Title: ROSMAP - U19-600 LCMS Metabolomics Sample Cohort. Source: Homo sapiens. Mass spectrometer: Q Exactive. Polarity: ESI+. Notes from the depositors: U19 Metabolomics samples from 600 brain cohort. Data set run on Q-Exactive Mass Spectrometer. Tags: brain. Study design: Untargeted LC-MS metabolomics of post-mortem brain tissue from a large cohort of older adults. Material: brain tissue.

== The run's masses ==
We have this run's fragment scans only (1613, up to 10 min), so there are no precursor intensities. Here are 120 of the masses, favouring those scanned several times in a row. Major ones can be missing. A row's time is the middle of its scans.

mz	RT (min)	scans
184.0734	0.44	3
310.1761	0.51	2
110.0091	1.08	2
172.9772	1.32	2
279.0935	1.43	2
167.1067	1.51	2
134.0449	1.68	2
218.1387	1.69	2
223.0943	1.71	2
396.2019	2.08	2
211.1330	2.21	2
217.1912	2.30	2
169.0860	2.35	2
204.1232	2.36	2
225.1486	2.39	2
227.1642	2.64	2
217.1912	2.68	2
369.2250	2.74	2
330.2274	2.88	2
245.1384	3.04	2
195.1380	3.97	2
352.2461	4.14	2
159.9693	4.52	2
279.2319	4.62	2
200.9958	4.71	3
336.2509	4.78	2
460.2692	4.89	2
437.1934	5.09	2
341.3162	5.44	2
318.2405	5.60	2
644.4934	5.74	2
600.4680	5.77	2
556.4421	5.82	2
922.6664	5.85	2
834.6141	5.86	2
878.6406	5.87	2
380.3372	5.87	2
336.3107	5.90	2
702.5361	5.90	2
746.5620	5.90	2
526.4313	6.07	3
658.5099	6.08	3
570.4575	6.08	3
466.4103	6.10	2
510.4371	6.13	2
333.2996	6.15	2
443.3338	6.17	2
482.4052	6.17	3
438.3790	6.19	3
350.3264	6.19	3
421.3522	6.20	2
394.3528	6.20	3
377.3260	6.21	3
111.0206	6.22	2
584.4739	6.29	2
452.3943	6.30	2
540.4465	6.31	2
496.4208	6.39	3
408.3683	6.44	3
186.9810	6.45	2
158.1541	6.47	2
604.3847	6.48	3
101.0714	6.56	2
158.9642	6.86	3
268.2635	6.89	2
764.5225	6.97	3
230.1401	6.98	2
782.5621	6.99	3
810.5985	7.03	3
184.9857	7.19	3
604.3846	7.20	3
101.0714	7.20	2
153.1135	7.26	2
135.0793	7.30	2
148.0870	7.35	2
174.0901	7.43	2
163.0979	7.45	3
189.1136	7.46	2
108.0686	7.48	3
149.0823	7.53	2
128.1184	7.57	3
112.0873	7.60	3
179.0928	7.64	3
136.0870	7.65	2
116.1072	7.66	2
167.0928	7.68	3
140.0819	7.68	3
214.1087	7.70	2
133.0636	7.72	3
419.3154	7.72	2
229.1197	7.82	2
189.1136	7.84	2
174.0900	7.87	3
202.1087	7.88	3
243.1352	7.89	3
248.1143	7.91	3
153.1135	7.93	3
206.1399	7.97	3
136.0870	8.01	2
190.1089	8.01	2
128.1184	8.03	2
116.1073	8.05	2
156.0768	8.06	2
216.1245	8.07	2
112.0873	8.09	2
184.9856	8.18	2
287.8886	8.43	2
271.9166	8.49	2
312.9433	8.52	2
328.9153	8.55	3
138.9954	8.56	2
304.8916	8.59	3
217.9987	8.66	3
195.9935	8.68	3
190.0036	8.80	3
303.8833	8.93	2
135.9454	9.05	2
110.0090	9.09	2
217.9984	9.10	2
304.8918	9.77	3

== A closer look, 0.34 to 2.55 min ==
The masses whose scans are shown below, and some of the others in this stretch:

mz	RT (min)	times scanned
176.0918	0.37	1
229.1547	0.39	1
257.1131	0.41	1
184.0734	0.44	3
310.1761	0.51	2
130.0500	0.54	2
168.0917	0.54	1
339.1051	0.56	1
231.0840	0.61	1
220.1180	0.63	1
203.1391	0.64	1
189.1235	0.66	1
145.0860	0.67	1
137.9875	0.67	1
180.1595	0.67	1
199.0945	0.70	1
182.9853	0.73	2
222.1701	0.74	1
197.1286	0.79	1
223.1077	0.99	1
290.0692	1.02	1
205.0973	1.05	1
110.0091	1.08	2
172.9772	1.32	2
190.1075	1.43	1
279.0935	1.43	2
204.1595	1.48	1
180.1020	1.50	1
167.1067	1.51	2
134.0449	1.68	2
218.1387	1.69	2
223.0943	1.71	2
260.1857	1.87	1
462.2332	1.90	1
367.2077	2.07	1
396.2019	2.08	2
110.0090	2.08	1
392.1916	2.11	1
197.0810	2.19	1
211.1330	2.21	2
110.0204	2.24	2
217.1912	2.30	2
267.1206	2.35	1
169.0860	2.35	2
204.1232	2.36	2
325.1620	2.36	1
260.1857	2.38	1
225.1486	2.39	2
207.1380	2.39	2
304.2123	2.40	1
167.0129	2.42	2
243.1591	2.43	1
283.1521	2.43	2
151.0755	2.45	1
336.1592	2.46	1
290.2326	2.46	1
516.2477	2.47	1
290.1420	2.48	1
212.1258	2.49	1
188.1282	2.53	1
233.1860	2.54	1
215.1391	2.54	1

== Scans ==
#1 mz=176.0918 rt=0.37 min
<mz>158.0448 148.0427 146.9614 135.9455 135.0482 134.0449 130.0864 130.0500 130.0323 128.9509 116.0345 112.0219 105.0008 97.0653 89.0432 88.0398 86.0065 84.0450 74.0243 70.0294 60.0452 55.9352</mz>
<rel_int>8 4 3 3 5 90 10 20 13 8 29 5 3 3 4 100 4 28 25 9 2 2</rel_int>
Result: Ion C7H14NO4+, likely [M+H]+ of C7H13NO4; structure open.
Possible structures for C7H13NO4 [M+H]+ (probability):
- 2-(propan-2-ylamino)butanedioic acid, CC(C)NC(CC(=O)O)C(=O)O 0.17
- other 0.83
Peak formulas, by exact mass:
- 134.0449 C4H8NO4+
- 130.0864 C6H12NO2+
- 130.0500 C5H8NO3+
- 116.0345 C4H6NO3+
- 88.0398 C3H6NO2+
- 84.0450 C4H6NO+
- 74.0243 C2H4NO2+
- 70.0294 C3H4NO+

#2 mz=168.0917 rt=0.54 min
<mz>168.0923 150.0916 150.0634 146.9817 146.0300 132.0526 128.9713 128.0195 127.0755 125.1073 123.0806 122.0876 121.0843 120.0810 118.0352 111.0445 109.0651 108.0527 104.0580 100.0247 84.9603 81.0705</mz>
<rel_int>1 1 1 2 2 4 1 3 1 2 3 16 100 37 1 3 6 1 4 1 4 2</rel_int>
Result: Formula: undetermined. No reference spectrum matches.

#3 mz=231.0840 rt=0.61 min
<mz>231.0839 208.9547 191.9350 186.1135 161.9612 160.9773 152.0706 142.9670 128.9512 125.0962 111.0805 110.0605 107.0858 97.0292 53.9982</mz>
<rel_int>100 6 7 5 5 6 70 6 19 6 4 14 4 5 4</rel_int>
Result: The ion is C8H16NaO6+. Another ion of the same compound would help confirm this. Much of the strong signal is not assigned to this ion.

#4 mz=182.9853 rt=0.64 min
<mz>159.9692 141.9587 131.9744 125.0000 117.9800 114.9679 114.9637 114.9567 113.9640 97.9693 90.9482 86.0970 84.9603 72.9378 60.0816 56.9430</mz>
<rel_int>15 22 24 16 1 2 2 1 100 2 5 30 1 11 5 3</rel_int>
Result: Reads as inorganic or metal-containing ion.

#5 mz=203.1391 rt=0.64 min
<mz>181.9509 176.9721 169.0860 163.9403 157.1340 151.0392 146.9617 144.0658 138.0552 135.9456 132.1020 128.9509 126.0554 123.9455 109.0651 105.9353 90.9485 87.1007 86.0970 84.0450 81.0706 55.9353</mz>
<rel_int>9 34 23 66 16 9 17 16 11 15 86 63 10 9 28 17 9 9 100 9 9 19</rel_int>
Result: Ion C9H19N2O3+, likely [M+H]+ of C9H18N2O3; structure open.

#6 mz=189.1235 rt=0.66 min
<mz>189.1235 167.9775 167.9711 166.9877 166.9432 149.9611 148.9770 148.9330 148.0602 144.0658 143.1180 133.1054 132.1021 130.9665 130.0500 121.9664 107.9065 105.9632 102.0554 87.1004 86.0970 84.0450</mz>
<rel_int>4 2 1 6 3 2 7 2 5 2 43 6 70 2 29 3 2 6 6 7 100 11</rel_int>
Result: Ion C8H17N2O3+, likely [M+H]+ of C8H16N2O3; structure open. Class: Carboxylic acids and derivatives.
Peak formulas, by exact mass:
- 189.1235 C8H17N2O3+ (precursor)
- 143.1180 C7H15N2O+
- 132.1021 C6H14NO2+
- 130.0500 C5H8NO3+
- 102.0554 C4H8NO2+
- 86.0970 C5H12N+
- 84.0450 C4H6NO+

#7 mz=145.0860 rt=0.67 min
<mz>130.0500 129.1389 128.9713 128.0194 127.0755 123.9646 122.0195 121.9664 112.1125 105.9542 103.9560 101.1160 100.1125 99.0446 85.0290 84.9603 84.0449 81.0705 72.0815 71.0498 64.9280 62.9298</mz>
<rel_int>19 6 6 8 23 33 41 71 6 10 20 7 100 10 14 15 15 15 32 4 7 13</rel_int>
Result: Ion C7H13O3+, likely [M+H]+ of C7H12O3; structure open. Much of the strong signal is not assigned to this ion.

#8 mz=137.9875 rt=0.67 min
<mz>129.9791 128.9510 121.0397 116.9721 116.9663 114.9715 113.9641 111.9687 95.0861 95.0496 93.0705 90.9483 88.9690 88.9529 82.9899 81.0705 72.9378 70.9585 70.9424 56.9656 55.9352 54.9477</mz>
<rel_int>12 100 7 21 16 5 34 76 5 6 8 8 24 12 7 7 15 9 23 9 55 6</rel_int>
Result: Reads as inorganic or metal-containing ion.

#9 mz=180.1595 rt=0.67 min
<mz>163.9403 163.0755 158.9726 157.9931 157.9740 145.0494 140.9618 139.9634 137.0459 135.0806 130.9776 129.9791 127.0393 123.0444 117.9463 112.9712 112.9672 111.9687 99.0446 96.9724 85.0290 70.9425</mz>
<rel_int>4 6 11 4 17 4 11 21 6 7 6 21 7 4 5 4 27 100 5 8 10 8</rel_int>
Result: Reads as inorganic or metal-containing ion. This scan alone may not settle the call.

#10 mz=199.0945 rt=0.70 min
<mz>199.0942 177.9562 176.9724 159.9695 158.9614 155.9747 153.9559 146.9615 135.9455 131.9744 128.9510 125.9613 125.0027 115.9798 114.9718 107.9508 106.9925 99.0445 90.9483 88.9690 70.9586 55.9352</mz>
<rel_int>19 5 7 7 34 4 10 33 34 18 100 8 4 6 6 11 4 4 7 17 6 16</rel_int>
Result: Ion formula probably C8H16NaO4+. Another ion of the same compound would help confirm this. Much of the strong signal is not assigned to this ion.

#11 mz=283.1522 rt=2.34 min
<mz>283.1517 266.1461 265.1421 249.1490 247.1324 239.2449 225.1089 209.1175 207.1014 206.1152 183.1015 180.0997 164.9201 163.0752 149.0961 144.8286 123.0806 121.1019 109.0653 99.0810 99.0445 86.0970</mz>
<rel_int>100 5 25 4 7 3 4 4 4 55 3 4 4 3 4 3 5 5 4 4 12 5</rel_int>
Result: Ion C13H24NaO5+, likely [M+Na]+ of C13H24O5; structure open. This scan alone may not settle the call.
Peak formulas, by exact mass:
- 283.1517 C13H24NaO5+ (precursor)
- 265.1421 C13H22NaO4+
- 209.1175 C12H17O3+
- 183.1015 C10H15O3+
- 163.0752 C10H11O2+
- 149.0961 C10H13O+
- 123.0806 C8H11O+
- 121.1019 C9H13+
- 109.0653 C7H9O+
- 99.0810 C6H11O+
- 99.0445 C5H7O2+

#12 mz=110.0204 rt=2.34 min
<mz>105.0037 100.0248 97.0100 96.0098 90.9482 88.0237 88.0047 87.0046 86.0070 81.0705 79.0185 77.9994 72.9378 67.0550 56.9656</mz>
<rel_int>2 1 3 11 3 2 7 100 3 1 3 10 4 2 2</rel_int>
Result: Reads as inorganic or metal-containing ion. This scan alone may not settle the call.

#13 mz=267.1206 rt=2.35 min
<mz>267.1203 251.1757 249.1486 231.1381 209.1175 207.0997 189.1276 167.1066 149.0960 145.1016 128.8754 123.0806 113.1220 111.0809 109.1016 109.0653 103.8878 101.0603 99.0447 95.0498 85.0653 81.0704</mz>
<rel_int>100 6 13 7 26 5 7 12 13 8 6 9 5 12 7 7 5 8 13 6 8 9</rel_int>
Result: Ion C12H20NaO5+, likely [M+Na]+ of C12H20O5; structure open. This scan alone may not settle the call.
Peak formulas, by exact mass:
- 267.1203 C12H20NaO5+ (precursor)
- 209.1175 C12H17O3+
- 207.0997 C10H16NaO3+
- 167.1066 C10H15O2+
- 149.0960 C10H13O+
- 145.1016 C11H13+
- 123.0806 C8H11O+
- 111.0809 C7H11O+
- 109.1016 C8H13+
- 109.0653 C7H9O+
- 101.0603 C5H9O2+
- 99.0447 C5H7O2+
- 95.0498 C6H7O+
- 85.0653 C5H9O+
- 81.0704 C6H9+

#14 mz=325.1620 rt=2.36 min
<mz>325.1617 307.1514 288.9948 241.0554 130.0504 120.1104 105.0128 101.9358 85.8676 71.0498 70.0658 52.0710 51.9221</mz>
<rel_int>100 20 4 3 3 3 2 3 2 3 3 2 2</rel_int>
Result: Mass differences fit H2O to 307.1514. By mass alone: 130.0504 C5H8NO3+, 71.0498 C4H7O+, 70.0658 C4H8N+. Formula: undetermined. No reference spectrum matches.

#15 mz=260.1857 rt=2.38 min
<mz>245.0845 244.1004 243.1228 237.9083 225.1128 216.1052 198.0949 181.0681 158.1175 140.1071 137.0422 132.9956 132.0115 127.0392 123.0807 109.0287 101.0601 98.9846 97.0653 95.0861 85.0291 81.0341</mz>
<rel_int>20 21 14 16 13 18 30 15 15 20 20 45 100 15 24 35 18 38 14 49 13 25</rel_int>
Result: Ion formula probably C13H26NO4+. Much of the strong signal is not assigned to this ion.

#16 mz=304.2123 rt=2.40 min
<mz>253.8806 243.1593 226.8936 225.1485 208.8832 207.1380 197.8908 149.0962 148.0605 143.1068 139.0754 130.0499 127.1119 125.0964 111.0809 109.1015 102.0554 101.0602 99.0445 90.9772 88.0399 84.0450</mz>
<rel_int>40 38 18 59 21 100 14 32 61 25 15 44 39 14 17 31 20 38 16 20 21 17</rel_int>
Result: Ion formula probably C15H30NO5+.
Peak formulas, by exact mass:
- 243.1593 C13H23O4+
- 225.1485 C13H21O3+
- 207.1380 C13H19O2+
- 149.0962 C10H13O+
- 148.0605 C5H10NO4+
- 143.1068 C8H15O2+
- 139.0754 C8H11O2+
- 130.0499 C5H8NO3+
- 127.1119 C8H15O+
- 125.0964 C8H13O+
- 111.0809 C7H11O+
- 109.1015 C8H13+
- 102.0554 C4H8NO2+
- 101.0602 C5H9O2+
- 99.0445 C5H7O2+
- 88.0399 C3H6NO2+
- 84.0450 C4H6NO+

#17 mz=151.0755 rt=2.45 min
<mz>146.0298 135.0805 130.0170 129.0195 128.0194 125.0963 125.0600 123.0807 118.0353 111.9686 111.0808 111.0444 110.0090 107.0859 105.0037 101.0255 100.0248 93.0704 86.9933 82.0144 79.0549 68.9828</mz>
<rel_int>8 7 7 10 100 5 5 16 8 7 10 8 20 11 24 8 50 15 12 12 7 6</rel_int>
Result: Ion formula probably C9H11O2+. Much of the strong signal is not assigned to this ion.

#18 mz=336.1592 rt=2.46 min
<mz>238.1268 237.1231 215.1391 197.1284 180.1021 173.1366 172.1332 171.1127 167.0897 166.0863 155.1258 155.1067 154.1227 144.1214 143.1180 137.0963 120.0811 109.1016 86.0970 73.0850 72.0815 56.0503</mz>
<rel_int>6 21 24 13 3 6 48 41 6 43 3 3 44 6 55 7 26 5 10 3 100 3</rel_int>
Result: By mass alone: 143.1180 C7H15N2O+, 137.0963 C9H13O+, 120.0811 C8H10N+, 109.1016 C8H13+, 86.0970 C5H12N+, 72.0815 C4H10N+. Commonly read as 120.0811 (phenylalanine immonium), though other structures fit. Formula: undetermined. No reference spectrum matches.

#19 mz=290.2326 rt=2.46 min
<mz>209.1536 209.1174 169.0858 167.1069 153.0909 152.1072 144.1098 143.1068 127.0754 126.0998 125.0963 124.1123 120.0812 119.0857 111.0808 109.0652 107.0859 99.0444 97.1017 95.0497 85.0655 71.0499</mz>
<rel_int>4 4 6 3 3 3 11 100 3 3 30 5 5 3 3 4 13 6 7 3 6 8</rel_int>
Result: Ion C15H32NO4+, likely [M+NH4]+ of C15H28O4; structure open.
Possible structures for C15H28O4 [M+NH4]+ (probability):
- 5-hydroxyepicyclonerodiol oxide, CC1C(C2(C)CCC(C(C)(C)O)O2)C(O)CC1(C)O 0.07
- Neroplofurol, C=CC(C)(O)CCC(O)C1(C)CCC(C(C)(C)O)O1 0.03
- other 0.90
Peak formulas, by exact mass:
- 209.1536 C13H21O2+
- 143.1068 C8H15O2+
- 125.0963 C8H13O+
- 107.0859 C8H11+
- 99.0444 C5H7O2+
- 97.1017 C7H13+
- 85.0655 C5H9O+
- 71.0499 C4H7O+

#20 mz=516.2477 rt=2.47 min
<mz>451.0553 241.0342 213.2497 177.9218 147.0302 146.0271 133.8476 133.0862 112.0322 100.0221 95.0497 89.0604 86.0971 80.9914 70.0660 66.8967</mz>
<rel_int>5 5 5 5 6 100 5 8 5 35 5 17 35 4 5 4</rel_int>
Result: By mass alone: 133.0862 C6H13O3+, 89.0604 C4H9O2+, 86.0971 C5H12N+. Commonly read as 89.0604 (polyethylene glycol unit), 86.0971 (leucine or isoleucine immonium), though other structures fit. Formula: undetermined. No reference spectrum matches.

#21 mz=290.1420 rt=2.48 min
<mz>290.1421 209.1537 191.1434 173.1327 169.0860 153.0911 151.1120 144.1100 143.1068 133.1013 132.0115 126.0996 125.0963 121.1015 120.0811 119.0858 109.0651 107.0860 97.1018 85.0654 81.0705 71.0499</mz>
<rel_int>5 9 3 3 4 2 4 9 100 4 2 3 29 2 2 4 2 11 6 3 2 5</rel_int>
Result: Ranked ion formulas (unconfirmed): C13H24NO4S+, score 0.80. Top candidate: [M+H]+ of C13H23NO4S. Assuming C13H24NO4S+: fragment formulas: 209.1537 C13H21O2+, 169.0860 C9H13O3+, 143.1068 C8H15O2+, 133.1013 C10H13+, 125.0963 C8H13O+, 107.0860 C8H11+, 97.1018 C7H13+, 71.0499 C4H7O+. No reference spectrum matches.

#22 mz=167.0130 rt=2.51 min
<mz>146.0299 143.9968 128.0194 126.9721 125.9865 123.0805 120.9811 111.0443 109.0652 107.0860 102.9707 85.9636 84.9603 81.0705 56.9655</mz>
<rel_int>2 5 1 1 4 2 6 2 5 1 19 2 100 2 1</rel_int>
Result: Reads as inorganic or metal-containing ion.

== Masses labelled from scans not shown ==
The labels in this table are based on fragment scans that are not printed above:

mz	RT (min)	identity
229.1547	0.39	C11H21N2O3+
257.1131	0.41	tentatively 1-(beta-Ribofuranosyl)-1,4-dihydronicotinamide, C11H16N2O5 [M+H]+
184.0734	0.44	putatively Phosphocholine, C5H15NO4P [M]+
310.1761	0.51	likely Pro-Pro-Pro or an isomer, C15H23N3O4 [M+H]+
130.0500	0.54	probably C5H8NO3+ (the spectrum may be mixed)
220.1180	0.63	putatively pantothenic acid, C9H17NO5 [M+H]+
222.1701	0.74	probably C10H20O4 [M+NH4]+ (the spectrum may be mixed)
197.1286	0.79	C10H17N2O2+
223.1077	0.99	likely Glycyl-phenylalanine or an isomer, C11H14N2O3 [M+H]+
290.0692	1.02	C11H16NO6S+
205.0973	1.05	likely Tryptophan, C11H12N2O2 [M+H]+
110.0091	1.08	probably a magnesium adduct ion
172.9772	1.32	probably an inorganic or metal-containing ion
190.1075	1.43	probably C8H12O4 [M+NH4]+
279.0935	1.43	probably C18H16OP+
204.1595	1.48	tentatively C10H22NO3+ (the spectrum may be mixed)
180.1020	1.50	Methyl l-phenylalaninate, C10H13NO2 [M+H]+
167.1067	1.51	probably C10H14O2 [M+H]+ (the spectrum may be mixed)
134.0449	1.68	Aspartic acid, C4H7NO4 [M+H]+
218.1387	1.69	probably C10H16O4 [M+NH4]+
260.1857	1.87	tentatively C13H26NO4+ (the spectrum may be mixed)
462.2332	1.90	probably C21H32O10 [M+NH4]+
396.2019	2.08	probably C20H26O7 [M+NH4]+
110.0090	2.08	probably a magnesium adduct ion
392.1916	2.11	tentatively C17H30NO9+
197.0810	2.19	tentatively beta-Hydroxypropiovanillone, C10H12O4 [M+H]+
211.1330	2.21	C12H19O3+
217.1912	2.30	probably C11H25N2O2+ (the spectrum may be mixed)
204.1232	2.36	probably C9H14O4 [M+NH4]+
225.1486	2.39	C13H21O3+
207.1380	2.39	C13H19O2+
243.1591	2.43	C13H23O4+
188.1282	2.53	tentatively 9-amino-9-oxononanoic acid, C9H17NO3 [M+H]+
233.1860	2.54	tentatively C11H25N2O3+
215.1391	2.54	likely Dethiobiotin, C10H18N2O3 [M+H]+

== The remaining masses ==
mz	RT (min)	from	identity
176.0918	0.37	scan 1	probably C7H13NO4 [M+H]+
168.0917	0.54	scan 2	not assigned
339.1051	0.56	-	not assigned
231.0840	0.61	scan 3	probably C8H16NaO6+ (the spectrum may be mixed)
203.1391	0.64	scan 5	probably C9H18N2O3 [M+H]+
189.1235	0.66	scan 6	probably C8H16N2O3 [M+H]+
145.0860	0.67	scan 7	probably C7H12O3 [M+H]+ (the spectrum may be mixed)
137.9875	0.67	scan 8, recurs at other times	probably an inorganic or metal-containing ion (perhaps background, or a peak's tail)
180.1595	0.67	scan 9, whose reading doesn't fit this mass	not assigned
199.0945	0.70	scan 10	tentatively C8H16NaO4+ (the spectrum may be mixed)
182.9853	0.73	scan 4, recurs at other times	probably an inorganic or metal-containing ion (perhaps background, or a peak's tail)
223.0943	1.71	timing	probably [M+Na]+ of the molecule that gives 218.1387 (C10H16O4)
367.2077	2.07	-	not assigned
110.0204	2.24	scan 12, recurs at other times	probably an inorganic or metal-containing ion (perhaps background, or a peak's tail)
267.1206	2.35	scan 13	probably C12H20O5 [M+Na]+
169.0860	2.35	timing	probably [M+H-H2O]+ of the molecule that gives 204.1232 (C9H14O4)
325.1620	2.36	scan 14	not assigned
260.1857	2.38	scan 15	tentatively C13H26NO4+ (the spectrum may be mixed)
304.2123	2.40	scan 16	tentatively C15H30NO5+
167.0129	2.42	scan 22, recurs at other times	probably an inorganic or metal-containing ion (perhaps background, or a peak's tail)
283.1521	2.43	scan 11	probably C13H24O5 [M+Na]+
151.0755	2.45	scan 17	tentatively C9H11O2+ (the spectrum may be mixed)
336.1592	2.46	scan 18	not assigned
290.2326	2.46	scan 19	probably C15H28O4 [M+NH4]+
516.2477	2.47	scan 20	not assigned
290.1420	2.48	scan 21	not assigned
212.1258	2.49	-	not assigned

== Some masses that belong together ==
- At 1.69 min, 2 masses probably come from one molecule, C10H16O4: 218.1387 [M+NH4]+ and 223.0943 [M+Na]+.
- At 2.36 min, 2 masses probably come from one molecule, C9H14O4: 204.1232 [M+NH4]+ and 169.0860 [M+H-H2O]+.